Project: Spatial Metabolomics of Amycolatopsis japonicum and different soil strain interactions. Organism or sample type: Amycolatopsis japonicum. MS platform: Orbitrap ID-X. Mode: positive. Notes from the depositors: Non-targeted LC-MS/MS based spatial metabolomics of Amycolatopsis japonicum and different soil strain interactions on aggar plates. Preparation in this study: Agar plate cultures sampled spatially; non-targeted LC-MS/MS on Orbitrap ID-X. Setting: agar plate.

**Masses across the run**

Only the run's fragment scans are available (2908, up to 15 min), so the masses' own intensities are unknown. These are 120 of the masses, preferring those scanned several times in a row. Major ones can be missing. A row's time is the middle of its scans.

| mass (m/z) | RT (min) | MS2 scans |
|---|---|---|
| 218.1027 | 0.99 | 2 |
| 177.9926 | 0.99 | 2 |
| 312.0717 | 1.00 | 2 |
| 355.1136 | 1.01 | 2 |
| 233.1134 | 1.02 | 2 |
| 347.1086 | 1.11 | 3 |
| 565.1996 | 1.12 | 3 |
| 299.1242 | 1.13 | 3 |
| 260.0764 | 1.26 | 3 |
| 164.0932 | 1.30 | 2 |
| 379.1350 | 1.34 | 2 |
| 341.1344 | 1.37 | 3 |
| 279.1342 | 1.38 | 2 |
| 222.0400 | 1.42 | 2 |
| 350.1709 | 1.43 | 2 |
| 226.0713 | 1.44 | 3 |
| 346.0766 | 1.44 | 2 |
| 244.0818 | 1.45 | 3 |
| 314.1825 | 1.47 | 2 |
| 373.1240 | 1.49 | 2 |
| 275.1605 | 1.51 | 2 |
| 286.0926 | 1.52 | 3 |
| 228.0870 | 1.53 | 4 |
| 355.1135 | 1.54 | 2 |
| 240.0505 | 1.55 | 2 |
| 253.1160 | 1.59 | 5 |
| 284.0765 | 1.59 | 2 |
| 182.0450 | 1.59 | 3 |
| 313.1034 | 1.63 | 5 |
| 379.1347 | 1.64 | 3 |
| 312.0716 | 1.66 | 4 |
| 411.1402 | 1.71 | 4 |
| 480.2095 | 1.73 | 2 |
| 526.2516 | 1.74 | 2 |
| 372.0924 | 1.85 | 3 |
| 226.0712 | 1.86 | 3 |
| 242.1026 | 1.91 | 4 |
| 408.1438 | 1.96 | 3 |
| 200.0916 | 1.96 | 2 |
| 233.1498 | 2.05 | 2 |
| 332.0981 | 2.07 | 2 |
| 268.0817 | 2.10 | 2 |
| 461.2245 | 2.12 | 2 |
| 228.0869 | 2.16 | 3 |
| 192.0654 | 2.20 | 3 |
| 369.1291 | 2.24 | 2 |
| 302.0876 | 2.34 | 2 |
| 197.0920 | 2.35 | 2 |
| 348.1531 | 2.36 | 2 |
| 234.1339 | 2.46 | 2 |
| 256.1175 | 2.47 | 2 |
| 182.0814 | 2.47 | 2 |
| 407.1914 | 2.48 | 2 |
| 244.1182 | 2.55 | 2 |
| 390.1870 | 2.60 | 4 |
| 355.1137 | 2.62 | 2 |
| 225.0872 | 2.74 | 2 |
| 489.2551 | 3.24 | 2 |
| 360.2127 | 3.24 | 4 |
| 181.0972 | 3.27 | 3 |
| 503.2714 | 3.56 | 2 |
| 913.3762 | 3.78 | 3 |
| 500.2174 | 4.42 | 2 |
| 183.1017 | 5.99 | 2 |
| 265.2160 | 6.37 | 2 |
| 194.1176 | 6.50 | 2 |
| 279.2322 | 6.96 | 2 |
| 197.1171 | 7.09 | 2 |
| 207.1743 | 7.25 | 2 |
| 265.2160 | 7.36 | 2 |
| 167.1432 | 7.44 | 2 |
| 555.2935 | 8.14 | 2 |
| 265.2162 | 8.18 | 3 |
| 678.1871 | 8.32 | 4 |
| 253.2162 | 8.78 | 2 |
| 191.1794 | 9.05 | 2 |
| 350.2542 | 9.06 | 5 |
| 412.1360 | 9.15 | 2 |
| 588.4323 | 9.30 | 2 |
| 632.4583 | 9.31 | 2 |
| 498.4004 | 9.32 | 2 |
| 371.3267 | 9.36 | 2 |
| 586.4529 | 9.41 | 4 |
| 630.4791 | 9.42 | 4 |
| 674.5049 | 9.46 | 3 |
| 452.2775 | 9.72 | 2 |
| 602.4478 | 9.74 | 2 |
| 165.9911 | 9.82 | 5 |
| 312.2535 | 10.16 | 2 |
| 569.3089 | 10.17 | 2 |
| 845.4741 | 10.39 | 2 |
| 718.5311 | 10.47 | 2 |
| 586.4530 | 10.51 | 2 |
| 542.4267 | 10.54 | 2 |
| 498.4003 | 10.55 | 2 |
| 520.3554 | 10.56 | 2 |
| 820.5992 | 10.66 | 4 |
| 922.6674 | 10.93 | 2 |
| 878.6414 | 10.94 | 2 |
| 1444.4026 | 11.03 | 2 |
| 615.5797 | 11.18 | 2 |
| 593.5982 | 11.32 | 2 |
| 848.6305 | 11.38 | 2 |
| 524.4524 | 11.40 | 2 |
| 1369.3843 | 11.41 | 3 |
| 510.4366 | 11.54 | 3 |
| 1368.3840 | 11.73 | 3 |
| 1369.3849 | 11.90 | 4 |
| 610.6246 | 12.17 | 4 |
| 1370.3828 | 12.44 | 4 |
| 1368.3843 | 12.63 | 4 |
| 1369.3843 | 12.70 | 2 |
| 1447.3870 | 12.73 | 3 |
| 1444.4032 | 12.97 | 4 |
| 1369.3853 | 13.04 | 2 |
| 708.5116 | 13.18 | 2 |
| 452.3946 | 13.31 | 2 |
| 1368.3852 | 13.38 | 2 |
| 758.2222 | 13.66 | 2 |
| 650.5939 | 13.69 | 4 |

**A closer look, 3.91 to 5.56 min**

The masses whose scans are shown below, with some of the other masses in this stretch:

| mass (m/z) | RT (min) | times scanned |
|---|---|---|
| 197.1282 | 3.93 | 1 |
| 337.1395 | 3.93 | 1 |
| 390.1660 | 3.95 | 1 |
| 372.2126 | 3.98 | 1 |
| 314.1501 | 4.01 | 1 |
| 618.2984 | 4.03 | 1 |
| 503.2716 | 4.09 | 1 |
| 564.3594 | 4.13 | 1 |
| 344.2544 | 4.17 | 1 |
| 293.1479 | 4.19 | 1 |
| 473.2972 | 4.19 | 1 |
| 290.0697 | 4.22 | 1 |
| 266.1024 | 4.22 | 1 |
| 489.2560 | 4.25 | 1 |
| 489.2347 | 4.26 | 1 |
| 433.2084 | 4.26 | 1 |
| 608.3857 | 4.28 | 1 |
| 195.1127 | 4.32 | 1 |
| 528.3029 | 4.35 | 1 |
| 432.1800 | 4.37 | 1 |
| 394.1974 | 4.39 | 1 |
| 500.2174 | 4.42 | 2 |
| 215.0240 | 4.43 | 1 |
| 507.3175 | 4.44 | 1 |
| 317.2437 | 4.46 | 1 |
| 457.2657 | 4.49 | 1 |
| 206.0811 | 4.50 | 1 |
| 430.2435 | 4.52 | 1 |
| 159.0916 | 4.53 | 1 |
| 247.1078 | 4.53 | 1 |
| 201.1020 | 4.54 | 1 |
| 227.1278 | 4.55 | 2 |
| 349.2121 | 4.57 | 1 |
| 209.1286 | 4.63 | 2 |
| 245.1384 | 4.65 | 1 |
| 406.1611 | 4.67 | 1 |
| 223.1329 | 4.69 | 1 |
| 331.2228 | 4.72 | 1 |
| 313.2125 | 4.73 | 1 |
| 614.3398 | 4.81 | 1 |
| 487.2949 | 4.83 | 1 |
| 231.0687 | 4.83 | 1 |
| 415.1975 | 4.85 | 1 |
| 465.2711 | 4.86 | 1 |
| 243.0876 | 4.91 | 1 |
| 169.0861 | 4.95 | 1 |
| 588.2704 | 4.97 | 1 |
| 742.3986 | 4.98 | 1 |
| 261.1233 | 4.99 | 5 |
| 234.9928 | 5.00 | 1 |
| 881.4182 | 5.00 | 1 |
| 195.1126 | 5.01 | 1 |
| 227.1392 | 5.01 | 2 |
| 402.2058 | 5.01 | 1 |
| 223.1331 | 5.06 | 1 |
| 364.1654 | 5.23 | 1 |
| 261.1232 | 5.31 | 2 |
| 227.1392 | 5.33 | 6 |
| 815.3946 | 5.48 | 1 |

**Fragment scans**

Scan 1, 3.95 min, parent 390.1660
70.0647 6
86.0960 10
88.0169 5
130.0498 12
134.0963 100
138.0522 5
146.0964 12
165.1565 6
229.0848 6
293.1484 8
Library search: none. Candidate ion formulas, none certain: C19H24N3O6+ 0.89. Top candidate: [M+H]+ of C19H23N3O6. Under C19H24N3O6+: fragments: 293.1484 C15H21N2O4+, 229.0848 C14H13O3+, 146.0964 C10H12N+, 134.0963 C9H12N+, 130.0498 C5H8NO3+, 86.0960 C5H12N+, 70.0647 C4H8N+.

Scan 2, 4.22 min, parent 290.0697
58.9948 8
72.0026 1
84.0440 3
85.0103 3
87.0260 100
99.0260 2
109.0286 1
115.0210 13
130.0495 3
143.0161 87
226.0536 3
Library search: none. Candidate ion formulas, none certain: C11H16NO6S+ 0.90. Top candidate: [M+H]+ of C11H15NO6S. Under C11H16NO6S+: fragments: 143.0161 C6H7O2S+, 115.0210 C5H7OS+, 87.0260 C4H7S+, 58.9948 C2H3S+.

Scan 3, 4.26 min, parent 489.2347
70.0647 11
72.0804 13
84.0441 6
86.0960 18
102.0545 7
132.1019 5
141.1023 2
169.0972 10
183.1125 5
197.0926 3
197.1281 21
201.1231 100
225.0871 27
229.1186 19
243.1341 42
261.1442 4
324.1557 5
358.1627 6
Ion formula probably C24H33N4O7+. Confidence 0.81.
Fragment ions: 70.0647 = C4H8N+; 72.0804 = C4H10N+; 84.0441 = C4H6NO+; 86.0960 = C5H12N+; 102.0545 = C4H8NO2+; 132.1019 = C6H14NO2+; 169.0972 = C8H13N2O2+; 183.1125 = C9H15N2O2+; 197.1281 = C10H17N2O2+; 201.1231 = C9H17N2O3+; 225.0871 = C10H13N2O4+; 229.1186 = C10H17N2O4+; 243.1341 = C11H19N2O4+; 324.1557 = C15H22N3O5+ (C9H11NO2 lost)

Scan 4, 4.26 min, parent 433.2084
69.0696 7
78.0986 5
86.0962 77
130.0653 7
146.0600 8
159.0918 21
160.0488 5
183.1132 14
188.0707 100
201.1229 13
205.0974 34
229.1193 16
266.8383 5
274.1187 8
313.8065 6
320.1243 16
Tentatively CCC(C)C(N)C(=O)NC(CC(=O)O)C(=O)NC(Cc1c[nH]c2ccccc12)C(=O)O or a related isomer (C21H28N4O6, [M+H]+). Confidence 0.62. Class: Polypeptides.
Fragment ions: 69.0696 = C5H9+; 86.0962 = C5H12N+; 130.0653 = C9H8N+; 146.0600 = C9H8NO+; 159.0918 = C10H11N2+; 183.1132 = C9H15N2O2+; 188.0707 = C11H10NO2+; 201.1229 = C9H17N2O3+; 205.0974 = C11H13N2O2+; 274.1187 = C14H16N3O3+ (C7H13NO3 lost); 320.1243 = C15H18N3O5+ (C6H11NO lost)

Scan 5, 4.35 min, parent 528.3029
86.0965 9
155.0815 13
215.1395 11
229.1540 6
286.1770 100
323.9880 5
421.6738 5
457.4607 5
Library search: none. Formula: undetermined. Fragments with one fitting formula: 155.0815 C7H11N2O2+, 86.0965 C5H12N+.

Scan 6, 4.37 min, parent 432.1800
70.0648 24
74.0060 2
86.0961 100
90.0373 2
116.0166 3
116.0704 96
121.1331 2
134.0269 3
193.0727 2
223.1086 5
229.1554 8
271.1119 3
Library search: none. Formula: undetermined. Fragments with one fitting formula: 116.0704 C5H10NO2+, 86.0961 C5H12N+, 70.0648 C4H8N+. Commonly read as 86.0961 (leucine or isoleucine immonium), 70.0648 (proline immonium), though other structures fit.

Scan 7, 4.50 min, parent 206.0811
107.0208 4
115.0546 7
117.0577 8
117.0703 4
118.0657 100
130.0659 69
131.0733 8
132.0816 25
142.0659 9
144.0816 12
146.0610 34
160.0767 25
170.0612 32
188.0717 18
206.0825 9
Likely Indolelactic acid, O=C(O)C(O)Cc1c[nH]c2ccccc12 (C11H11NO3, [M+H]+). Confidence 0.83. Class: Indoles and derivatives. A better scan would help confirm this.
Fragment ions: 115.0546 = C9H7+ (C2H5NO3 lost); 117.0703 = C9H9+ (C2H3NO3 lost); 118.0657 = C8H8N+ (piece *c1c[nH]c2ccccc12); 130.0659 = C9H8N+ indolylmethyl (quinolinium); 132.0816 = C9H10N+ (piece *Cc1c[nH]c2ccccc12); 142.0659 = C10H8N+ (CH2O2 + H2O lost); 206.0825 = precursor
Possible structures for C11H11NO3 [M+H]+ (probability): Indolelactic acid, O=C(O)C(O)Cc1c[nH]c2ccccc12, p=83%; something else, p=17%

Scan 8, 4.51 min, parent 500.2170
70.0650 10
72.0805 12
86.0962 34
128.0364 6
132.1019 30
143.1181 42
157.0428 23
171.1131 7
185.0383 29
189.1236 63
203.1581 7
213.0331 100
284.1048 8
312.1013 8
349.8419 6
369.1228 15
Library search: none. Formula: undetermined. Fragments with one fitting formula: 171.1131 C8H15N2O2+, 143.1181 C7H15N2O+, 132.1019 C6H14NO2+, 86.0962 C5H12N+, 72.0805 C4H10N+, 70.0650 C4H8N+. Commonly read as 86.0962 (leucine or isoleucine immonium), though other structures fit.

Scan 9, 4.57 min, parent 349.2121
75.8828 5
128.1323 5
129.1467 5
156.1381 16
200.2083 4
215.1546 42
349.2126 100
Likely formula C19H28N2O4 ([M+H]+, ion C19H29N2O4+). Confidence 0.74.
Fragment ions: 156.1381 = C9H18NO+ (C10H11NO3 lost); 215.1546 = C14H19N2+ (C5H10O4 lost); 349.2126 = precursor

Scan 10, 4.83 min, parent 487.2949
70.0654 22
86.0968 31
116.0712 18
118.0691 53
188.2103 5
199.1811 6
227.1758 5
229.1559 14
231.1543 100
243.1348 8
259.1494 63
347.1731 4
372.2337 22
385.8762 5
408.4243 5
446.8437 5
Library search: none. Formula: undetermined. Fragments with one fitting formula: 86.0968 C5H12N+, 70.0654 C4H8N+. Commonly read as 86.0968 (leucine or isoleucine immonium), 70.0654 (proline immonium), though other structures fit.

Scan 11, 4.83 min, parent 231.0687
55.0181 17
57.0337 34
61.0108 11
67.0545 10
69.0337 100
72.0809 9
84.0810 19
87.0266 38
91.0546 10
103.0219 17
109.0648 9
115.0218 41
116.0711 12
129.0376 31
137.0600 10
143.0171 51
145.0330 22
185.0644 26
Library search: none. Formula: undetermined. Fragments with one fitting formula: 137.0600 C8H9O2+, 109.0648 C7H9O+, 91.0546 C7H7+, 69.0337 C4H5O+, 67.0545 C5H7+, 57.0337 C3H5O+, 55.0181 C3H3O+.

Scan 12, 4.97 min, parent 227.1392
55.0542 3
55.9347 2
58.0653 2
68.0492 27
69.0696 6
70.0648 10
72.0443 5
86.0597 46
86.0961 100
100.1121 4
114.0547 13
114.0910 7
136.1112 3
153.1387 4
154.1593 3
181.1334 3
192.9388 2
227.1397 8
Tentative: cyclo(L-Leu-L-4-Hyp) (C11H18N2O3, [M+H]+), CC(C)CC1NC(=O)C2CC(O)CN2C1=O, or a close isomer. (Carboxylic acids and derivatives).
Fragment ions: 68.0492 = C4H6N+ (C7H13NO3 lost); 86.0597 = C4H8NO+ (C7H11NO2 lost); 86.0961 = C5H12N+ (C6H7NO3 lost); 114.0547 = C5H8NO2+ (C6H11NO lost); 114.0910 = C6H12NO+ (C5H7NO2 lost); 136.1112 = C9H14N+ (C2H5NO3 lost); 153.1387 = C9H17N2+ (C2H2O3 lost); 181.1334 = C10H17N2O+ (CH2O2 lost); 227.1397 = precursor

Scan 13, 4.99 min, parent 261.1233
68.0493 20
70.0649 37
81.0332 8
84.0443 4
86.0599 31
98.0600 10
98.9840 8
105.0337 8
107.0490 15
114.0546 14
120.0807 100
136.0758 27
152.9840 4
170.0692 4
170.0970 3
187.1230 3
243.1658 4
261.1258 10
Likely formula C14H16N2O3 ([M+H]+, ion C14H17N2O3+). Confidence 0.93. Class: Carboxylic acids and derivatives.
Fragment ions: 68.0493 = C4H6N+ (C10H11NO3 lost); 70.0649 = C4H8N+ (C10H9NO3 lost); 81.0332 = C5H5O+ (C9H12N2O2 lost); 86.0599 = C4H8NO+ (C10H9NO2 lost); 98.0600 = C5H8NO+ (C9H9NO2 lost); 105.0337 = C7H5O+ (C7H12N2O2 lost); 107.0490 = C7H7O+ (C7H10N2O2 lost); 114.0546 = C5H8NO2+ (C9H9NO lost); 120.0807 = C8H10N+ (C6H7NO3 lost); 136.0758 = C8H10NO+ (C6H7NO2 lost); 261.1258 = precursor

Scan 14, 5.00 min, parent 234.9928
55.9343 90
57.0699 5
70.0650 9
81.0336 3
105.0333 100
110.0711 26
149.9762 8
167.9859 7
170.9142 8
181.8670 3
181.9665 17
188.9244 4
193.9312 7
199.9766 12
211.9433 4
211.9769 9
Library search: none. Formula: undetermined.

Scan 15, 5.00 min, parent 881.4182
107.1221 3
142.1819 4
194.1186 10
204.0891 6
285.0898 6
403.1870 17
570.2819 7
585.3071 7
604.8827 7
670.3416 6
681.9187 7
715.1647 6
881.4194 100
Ion formula probably C45H61N4O14+. A better scan would help confirm this. Confidence 0.72.
Fragment ions: 204.0891 = C11H12N2O2+•; 285.0898 = C20H13O2+; 403.1870 = C21H27N2O6+; 670.3416 = C33H52NO13+; 881.4194 = precursor
Possible structures for C45H60N4O14 [M+H]+ (probability): precorrin-8X, CC1=C2N=C(CC3(C)N=C(C(CCC(=O)O)=C3C)C(C)C3=NC(C(CC(=O)O)C3(C)CCC(=O)O)C3(C)N=C1C(CCC(=O)O)C3(C)CC(=O)O)C(CCC(=O)O)C2(C)CC(=O)O, p=13%; CC1=C2NC(C)(C3N=C(C(C)C4=NC(C)(CC5=C(CCC(=O)O)C(C)(CC(=O)O)C1=N5)C(C)=C4CCC(=O)O)C(C)(CCC(=O)O)C3CC(=O)O)C(C)(CC(=O)O)C2CCC(=O)O, p=5%; CC1=C2NC(=C(CCC(=O)O)C2(C)CC(=O)O)CC2(C)N=C(C(CCC(=O)O)=C2C)C(C)C2=NC(C(CC(=O)O)C2(C)CCC(=O)O)C2(C)N=C1C(CCC(=O)O)C2(C)CC(=O)O, p=4%; something else, p=78%

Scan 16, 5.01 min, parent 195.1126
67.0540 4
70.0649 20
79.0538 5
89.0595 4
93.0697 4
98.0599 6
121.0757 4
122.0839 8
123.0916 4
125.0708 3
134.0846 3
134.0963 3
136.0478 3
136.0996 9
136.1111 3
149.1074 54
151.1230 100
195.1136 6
Likely formula C10H14N2O2 ([M+H]+, ion C10H15N2O2+). Confidence 0.88. Class: Diazines.
Fragment ions: 70.0649 = C4H8N+ (C6H7NO2 lost); 79.0538 = C6H7+ (C4H8N2O2 lost); 93.0697 = C7H9+ (C3H6N2O2 lost); 98.0599 = C5H8NO+ (C5H7NO lost); 149.1074 = C9H13N2+ (CH2O2 lost); 151.1230 = C9H15N2+ (CO2 lost); 195.1136 = precursor

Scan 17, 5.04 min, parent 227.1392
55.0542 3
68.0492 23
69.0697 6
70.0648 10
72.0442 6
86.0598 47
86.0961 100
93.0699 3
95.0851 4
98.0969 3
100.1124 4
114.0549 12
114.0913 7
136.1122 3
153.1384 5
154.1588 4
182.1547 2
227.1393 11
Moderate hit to cyclo(L-Leu-L-4-Hyp), N12CC(O)CC1C(=O)NC(CC(C)C)C2=O; C11H18N2O3 as [M+H]+. The formula is firmer than the structure. Class: Organic acids and derivatives / Carboxylic acids and derivatives.
Fragment ions: 68.0492 = C4H6N+ (C7H13NO3 lost); 69.0697 = C5H9+ (C6H10N2O3 lost); 70.0648 = C4H8N+ (C7H11NO3 lost); 72.0442 = C3H6NO+ (C8H13NO2 lost); 86.0598 = C4H8NO+ (C7H11NO2 lost); 86.0961 = C5H12N+ (C6H7NO3 lost); 93.0699 = C7H9+ (C4H10N2O3 lost); 114.0549 = C5H8NO2+ (C6H11NO lost); 114.0913 = C6H12NO+ (C5H7NO2 lost); 136.1122 = C9H14N+ (C2H5NO3 lost); 153.1384 = C9H17N2+ (C2H2O3 lost); 227.1393 = precursor

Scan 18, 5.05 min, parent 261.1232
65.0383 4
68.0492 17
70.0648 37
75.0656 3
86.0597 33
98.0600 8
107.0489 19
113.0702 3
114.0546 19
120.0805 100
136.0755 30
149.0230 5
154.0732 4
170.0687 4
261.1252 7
Likely formula C14H16N2O3 ([M+H]+, ion C14H17N2O3+). Confidence 0.94. Class: Carboxylic acids and derivatives.
Fragment ions: 65.0383 = C5H5+ (C9H12N2O3 lost); 68.0492 = C4H6N+ (C10H11NO3 lost); 70.0648 = C4H8N+ (C10H9NO3 lost); 86.0597 = C4H8NO+ (C10H9NO2 lost); 98.0600 = C5H8NO+ (C9H9NO2 lost); 107.0489 = C7H7O+ (C7H10N2O2 lost); 114.0546 = C5H8NO2+ (C9H9NO lost); 120.0805 = C8H10N+ (C6H7NO3 lost); 136.0755 = C8H10NO+ (C6H7NO2 lost); 149.0230 = C8H5O3+ (C6H12N2 lost); 261.1252 = precursor

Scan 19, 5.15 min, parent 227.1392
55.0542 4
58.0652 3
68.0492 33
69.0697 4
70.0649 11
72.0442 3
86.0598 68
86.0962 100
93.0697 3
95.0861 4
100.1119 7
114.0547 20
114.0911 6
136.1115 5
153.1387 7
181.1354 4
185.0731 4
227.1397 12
Tentative: cyclo(L-Leu-L-4-Hyp) (C11H18N2O3, [M+H]+), CC(C)CC1NC(=O)C2CC(O)CN2C1=O, or a close isomer. Class: Organic acids and derivatives / Carboxylic acids and derivatives.
Fragment ions: 58.0652 = C3H8N+ (C8H11NO3 lost); 68.0492 = C4H6N+ (C7H13NO3 lost); 69.0697 = C5H9+ (C6H10N2O3 lost); 70.0649 = C4H8N+ (C7H11NO3 lost); 72.0442 = C3H6NO+ (C8H13NO2 lost); 86.0598 = C4H8NO+ (C7H11NO2 lost); 86.0962 = C5H12N+ (C6H7NO3 lost); 93.0697 = C7H9+ (C4H10N2O3 lost); 114.0547 = C5H8NO2+ (C6H11NO lost); 114.0911 = C6H12NO+ (C5H7NO2 lost); 136.1115 = C9H14N+ (C2H5NO3 lost); 153.1387 = C9H17N2+ (C2H2O3 lost); 227.1397 = precursor

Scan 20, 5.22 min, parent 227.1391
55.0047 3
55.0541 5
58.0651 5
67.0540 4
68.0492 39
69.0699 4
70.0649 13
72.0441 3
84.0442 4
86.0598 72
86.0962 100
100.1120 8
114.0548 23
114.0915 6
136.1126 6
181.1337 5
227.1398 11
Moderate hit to cyclo(L-Leu-L-4-Hyp), CC(C)CC1NC(=O)C2CC(O)CN2C1=O; C11H18N2O3 as [M+H]+. The formula is firmer than the structure. Belongs to Carboxylic acids and derivatives.
Fragment ions: 58.0651 = C3H8N+ (C8H11NO3 lost); 67.0540 = C5H7+ (C6H12N2O3 lost); 68.0492 = C4H6N+ (C7H13NO3 lost); 69.0699 = C5H9+ (C6H10N2O3 lost); 70.0649 = C4H8N+ (C7H11NO3 lost); 72.0441 = C3H6NO+ (C8H13NO2 lost); 86.0598 = C4H8NO+ (C7H11NO2 lost); 86.0962 = C5H12N+ (C6H7NO3 lost); 114.0548 = C5H8NO2+ (C6H11NO lost); 114.0915 = C6H12NO+ (C5H7NO2 lost); 136.1126 = C9H14N+ (C2H5NO3 lost); 181.1337 = C10H17N2O+ (CH2O2 lost); 227.1398 = precursor

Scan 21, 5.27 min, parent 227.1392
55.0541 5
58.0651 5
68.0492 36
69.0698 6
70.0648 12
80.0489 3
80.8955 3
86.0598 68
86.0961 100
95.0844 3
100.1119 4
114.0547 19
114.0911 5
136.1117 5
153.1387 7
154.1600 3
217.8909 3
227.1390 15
Tentative: cyclo(L-Leu-L-4-Hyp) (C11H18N2O3, [M+H]+), CC(C)CC1NC(=O)C2CC(O)CN2C1=O, or a close isomer. (Carboxylic acids and derivatives).
Fragment ions: 58.0651 = C3H8N+ (C8H11NO3 lost); 68.0492 = C4H6N+ (C7H13NO3 lost); 69.0698 = C5H9+ (C6H10N2O3 lost); 70.0648 = C4H8N+ (C7H11NO3 lost); 80.0489 = C5H6N+ (C6H13NO3 lost); 86.0598 = C4H8NO+ (C7H11NO2 lost); 86.0961 = C5H12N+ (C6H7NO3 lost); 114.0547 = C5H8NO2+ (C6H11NO lost); 114.0911 = C6H12NO+ (C5H7NO2 lost); 136.1117 = C9H14N+ (C2H5NO3 lost); 153.1387 = C9H17N2+ (C2H2O3 lost); 227.1390 = precursor

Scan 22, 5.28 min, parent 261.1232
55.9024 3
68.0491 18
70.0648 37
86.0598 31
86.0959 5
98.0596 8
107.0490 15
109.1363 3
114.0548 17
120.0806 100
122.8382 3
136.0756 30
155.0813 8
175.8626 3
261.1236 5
Composition C14H17N2O3+; not identified further. Confidence 1.00. Class: Carboxylic acids and derivatives.
Fragment ions: 68.0491 = C4H6N+ (C10H11NO3 lost); 70.0648 = C4H8N+ (C10H9NO3 lost); 86.0598 = C4H8NO+ (C10H9NO2 lost); 86.0959 = C5H12N+ (C9H5NO3 lost); 98.0596 = C5H8NO+ (C9H9NO2 lost); 107.0490 = C7H7O+ (C7H10N2O2 lost); 114.0548 = C5H8NO2+ (C9H9NO lost); 120.0806 = C8H10N+ (C6H7NO3 lost); 136.0756 = C8H10NO+ (C6H7NO2 lost); 155.0813 = C7H11N2O2+ (C7H6O lost); 261.1236 = precursor

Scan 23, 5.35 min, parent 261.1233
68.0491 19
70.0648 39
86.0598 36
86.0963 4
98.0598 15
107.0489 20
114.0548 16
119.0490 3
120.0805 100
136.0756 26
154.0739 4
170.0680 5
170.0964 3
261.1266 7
Likely formula C14H16N2O3 ([M+H]+, ion C14H17N2O3+). Confidence 0.94. Class: Carboxylic acids and derivatives.
Fragment ions: 68.0491 = C4H6N+ (C10H11NO3 lost); 70.0648 = C4H8N+ (C10H9NO3 lost); 86.0598 = C4H8NO+ (C10H9NO2 lost); 86.0963 = C5H12N+ (C9H5NO3 lost); 98.0598 = C5H8NO+ (C9H9NO2 lost); 107.0489 = C7H7O+ (C7H10N2O2 lost); 114.0548 = C5H8NO2+ (C9H9NO lost); 120.0805 = C8H10N+ (C6H7NO3 lost); 136.0756 = C8H10NO+ (C6H7NO2 lost)

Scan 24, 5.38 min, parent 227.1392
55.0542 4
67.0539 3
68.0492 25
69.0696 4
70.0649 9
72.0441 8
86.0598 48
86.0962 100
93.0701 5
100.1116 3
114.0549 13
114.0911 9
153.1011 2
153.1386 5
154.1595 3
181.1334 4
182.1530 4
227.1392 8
C11H18N2O3, [M+H]+: cyclo(L-Leu-L-4-Hyp) or an isomer (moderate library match). CC(C)CC1NC(=O)C2CC(O)CN2C1=O. Class: Carboxylic acids and derivatives.
Fragment ions: 68.0492 = C4H6N+ (C7H13NO3 lost); 86.0598 = C4H8NO+ (C7H11NO2 lost); 86.0962 = C5H12N+ (C6H7NO3 lost); 114.0549 = C5H8NO2+ (C6H11NO lost); 114.0911 = C6H12NO+ (C5H7NO2 lost); 153.1386 = C9H17N2+ (C2H2O3 lost); 181.1334 = C10H17N2O+ (CH2O2 lost); 227.1392 = precursor

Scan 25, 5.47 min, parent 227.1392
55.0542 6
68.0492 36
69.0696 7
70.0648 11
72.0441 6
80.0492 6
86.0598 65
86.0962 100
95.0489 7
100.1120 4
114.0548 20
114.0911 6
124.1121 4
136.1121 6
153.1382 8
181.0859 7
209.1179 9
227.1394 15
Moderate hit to cyclo(L-Leu-L-4-Hyp), CC(C)CC1NC(=O)C2CC(O)CN2C1=O; C11H18N2O3 as [M+H]+. The formula is firmer than the structure. Compound class: Organic acids and derivatives / Carboxylic acids and derivatives.
Fragment ions: 68.0492 = C4H6N+ (C7H13NO3 lost); 69.0696 = C5H9+ (C6H10N2O3 lost); 70.0648 = C4H8N+ (C7H11NO3 lost); 72.0441 = C3H6NO+ (C8H13NO2 lost); 80.0492 = C5H6N+ (C6H13NO3 lost); 86.0598 = C4H8NO+ (C7H11NO2 lost); 86.0962 = C5H12N+ (C6H7NO3 lost); 114.0548 = C5H8NO2+ (C6H11NO lost); 114.0911 = C6H12NO+ (C5H7NO2 lost); 124.1121 = C8H14N+ (C3H5NO3 lost); 136.1121 = C9H14N+ (C2H5NO3 lost); 153.1382 = C9H17N2+ (C2H2O3 lost); 227.1394 = precursor

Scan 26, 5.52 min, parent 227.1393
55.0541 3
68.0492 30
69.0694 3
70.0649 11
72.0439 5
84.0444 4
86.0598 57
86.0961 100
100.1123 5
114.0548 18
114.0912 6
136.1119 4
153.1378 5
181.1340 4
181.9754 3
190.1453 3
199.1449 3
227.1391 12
Tentative: cyclo(L-Leu-L-4-Hyp) (C11H18N2O3, [M+H]+), CC(C)CC1NC(=O)C2CC(O)CN2C1=O, or a close isomer. Compound class: Carboxylic acids and derivatives.
Fragment ions: 68.0492 = C4H6N+ (C7H13NO3 lost); 86.0598 = C4H8NO+ (C7H11NO2 lost); 86.0961 = C5H12N+ (C6H7NO3 lost); 114.0548 = C5H8NO2+ (C6H11NO lost); 114.0912 = C6H12NO+ (C5H7NO2 lost); 136.1119 = C9H14N+ (C2H5NO3 lost); 153.1378 = C9H17N2+ (C2H2O3 lost); 181.1340 = C10H17N2O+ (CH2O2 lost); 227.1391 = precursor

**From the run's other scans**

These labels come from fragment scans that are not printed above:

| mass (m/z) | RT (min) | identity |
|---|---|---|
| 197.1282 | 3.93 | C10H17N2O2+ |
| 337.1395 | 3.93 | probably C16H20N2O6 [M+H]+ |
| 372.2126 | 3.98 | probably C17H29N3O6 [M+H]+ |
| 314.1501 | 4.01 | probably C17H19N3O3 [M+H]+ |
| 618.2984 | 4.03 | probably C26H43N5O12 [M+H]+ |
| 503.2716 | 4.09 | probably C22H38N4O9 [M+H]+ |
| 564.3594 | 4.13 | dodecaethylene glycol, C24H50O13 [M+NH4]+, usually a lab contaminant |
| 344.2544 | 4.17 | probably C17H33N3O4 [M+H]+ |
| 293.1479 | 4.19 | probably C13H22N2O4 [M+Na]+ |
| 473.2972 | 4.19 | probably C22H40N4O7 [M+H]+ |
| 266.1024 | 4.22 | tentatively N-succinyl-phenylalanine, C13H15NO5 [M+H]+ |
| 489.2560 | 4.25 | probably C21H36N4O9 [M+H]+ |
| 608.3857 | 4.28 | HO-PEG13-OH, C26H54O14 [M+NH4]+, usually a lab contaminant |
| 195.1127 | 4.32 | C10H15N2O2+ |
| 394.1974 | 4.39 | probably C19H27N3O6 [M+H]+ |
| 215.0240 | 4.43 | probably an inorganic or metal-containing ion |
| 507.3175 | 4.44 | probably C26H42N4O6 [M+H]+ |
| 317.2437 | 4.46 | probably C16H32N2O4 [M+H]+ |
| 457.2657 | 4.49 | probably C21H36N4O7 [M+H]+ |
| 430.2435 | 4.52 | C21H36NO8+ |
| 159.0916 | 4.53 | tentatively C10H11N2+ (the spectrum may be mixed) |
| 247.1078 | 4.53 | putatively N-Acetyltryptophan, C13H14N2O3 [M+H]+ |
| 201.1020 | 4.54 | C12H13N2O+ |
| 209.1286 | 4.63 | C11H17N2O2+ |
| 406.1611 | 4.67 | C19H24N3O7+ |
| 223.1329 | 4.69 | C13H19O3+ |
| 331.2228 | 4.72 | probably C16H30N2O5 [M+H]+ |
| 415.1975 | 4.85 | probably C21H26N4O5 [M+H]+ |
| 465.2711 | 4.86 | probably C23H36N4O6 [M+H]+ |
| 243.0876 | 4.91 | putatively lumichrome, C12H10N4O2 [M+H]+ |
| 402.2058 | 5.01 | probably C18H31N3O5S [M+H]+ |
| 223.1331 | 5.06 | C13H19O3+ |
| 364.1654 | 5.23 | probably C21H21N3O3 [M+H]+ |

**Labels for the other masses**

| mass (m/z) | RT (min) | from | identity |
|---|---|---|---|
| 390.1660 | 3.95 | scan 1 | no label |
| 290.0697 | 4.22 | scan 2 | no label |
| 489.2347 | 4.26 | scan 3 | tentatively C24H33N4O7+ |
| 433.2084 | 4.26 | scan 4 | tentatively CCC(C)C(N)C(=O)NC(CC(=O)O)C(=O)NC(Cc1c[nH]c2ccccc12)C(=O)O or an isomer, C21H28N4O6 [M+H]+ |
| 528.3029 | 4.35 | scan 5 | no label |
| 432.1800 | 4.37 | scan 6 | no label |
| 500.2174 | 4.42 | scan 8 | no label |
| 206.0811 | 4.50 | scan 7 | likely Indolelactic acid, C11H11NO3 [M+H]+ |
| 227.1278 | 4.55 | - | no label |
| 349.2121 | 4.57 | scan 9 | probably C19H28N2O4 [M+H]+ |
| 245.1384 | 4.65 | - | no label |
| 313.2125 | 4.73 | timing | probably [M+H-H2O]+ of the molecule that gives 331.2228 (C16H30N2O5) |
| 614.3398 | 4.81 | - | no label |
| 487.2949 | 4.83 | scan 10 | no label |
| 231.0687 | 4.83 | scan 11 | no label |
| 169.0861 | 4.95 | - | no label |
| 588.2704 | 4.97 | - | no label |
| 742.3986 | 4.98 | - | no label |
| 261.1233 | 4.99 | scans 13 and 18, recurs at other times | probably C14H16N2O3 [M+H]+ (perhaps background, or a peak's tail) |
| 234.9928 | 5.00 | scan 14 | no label |
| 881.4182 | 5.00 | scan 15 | tentatively C45H61N4O14+ |
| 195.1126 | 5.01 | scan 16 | probably C10H14N2O2 [M+H]+ |
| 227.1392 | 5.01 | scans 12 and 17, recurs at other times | tentatively cyclo(L-Leu-L-4-Hyp) or an isomer, C11H18N2O3 [M+H]+ (perhaps background, or a peak's tail) |
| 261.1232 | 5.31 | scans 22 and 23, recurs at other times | probably C14H16N2O3 [M+H]+ (perhaps background, or a peak's tail) |
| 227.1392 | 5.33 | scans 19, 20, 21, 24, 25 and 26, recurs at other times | tentatively cyclo(L-Leu-L-4-Hyp) or an isomer, C11H18N2O3 [M+H]+ (perhaps background, or a peak's tail) |
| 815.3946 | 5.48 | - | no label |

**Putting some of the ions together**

- At 4.72 min, 2 masses probably come from one molecule, C16H30N2O5: 331.2228 [M+H]+ and 313.2125 [M+H-H2O]+.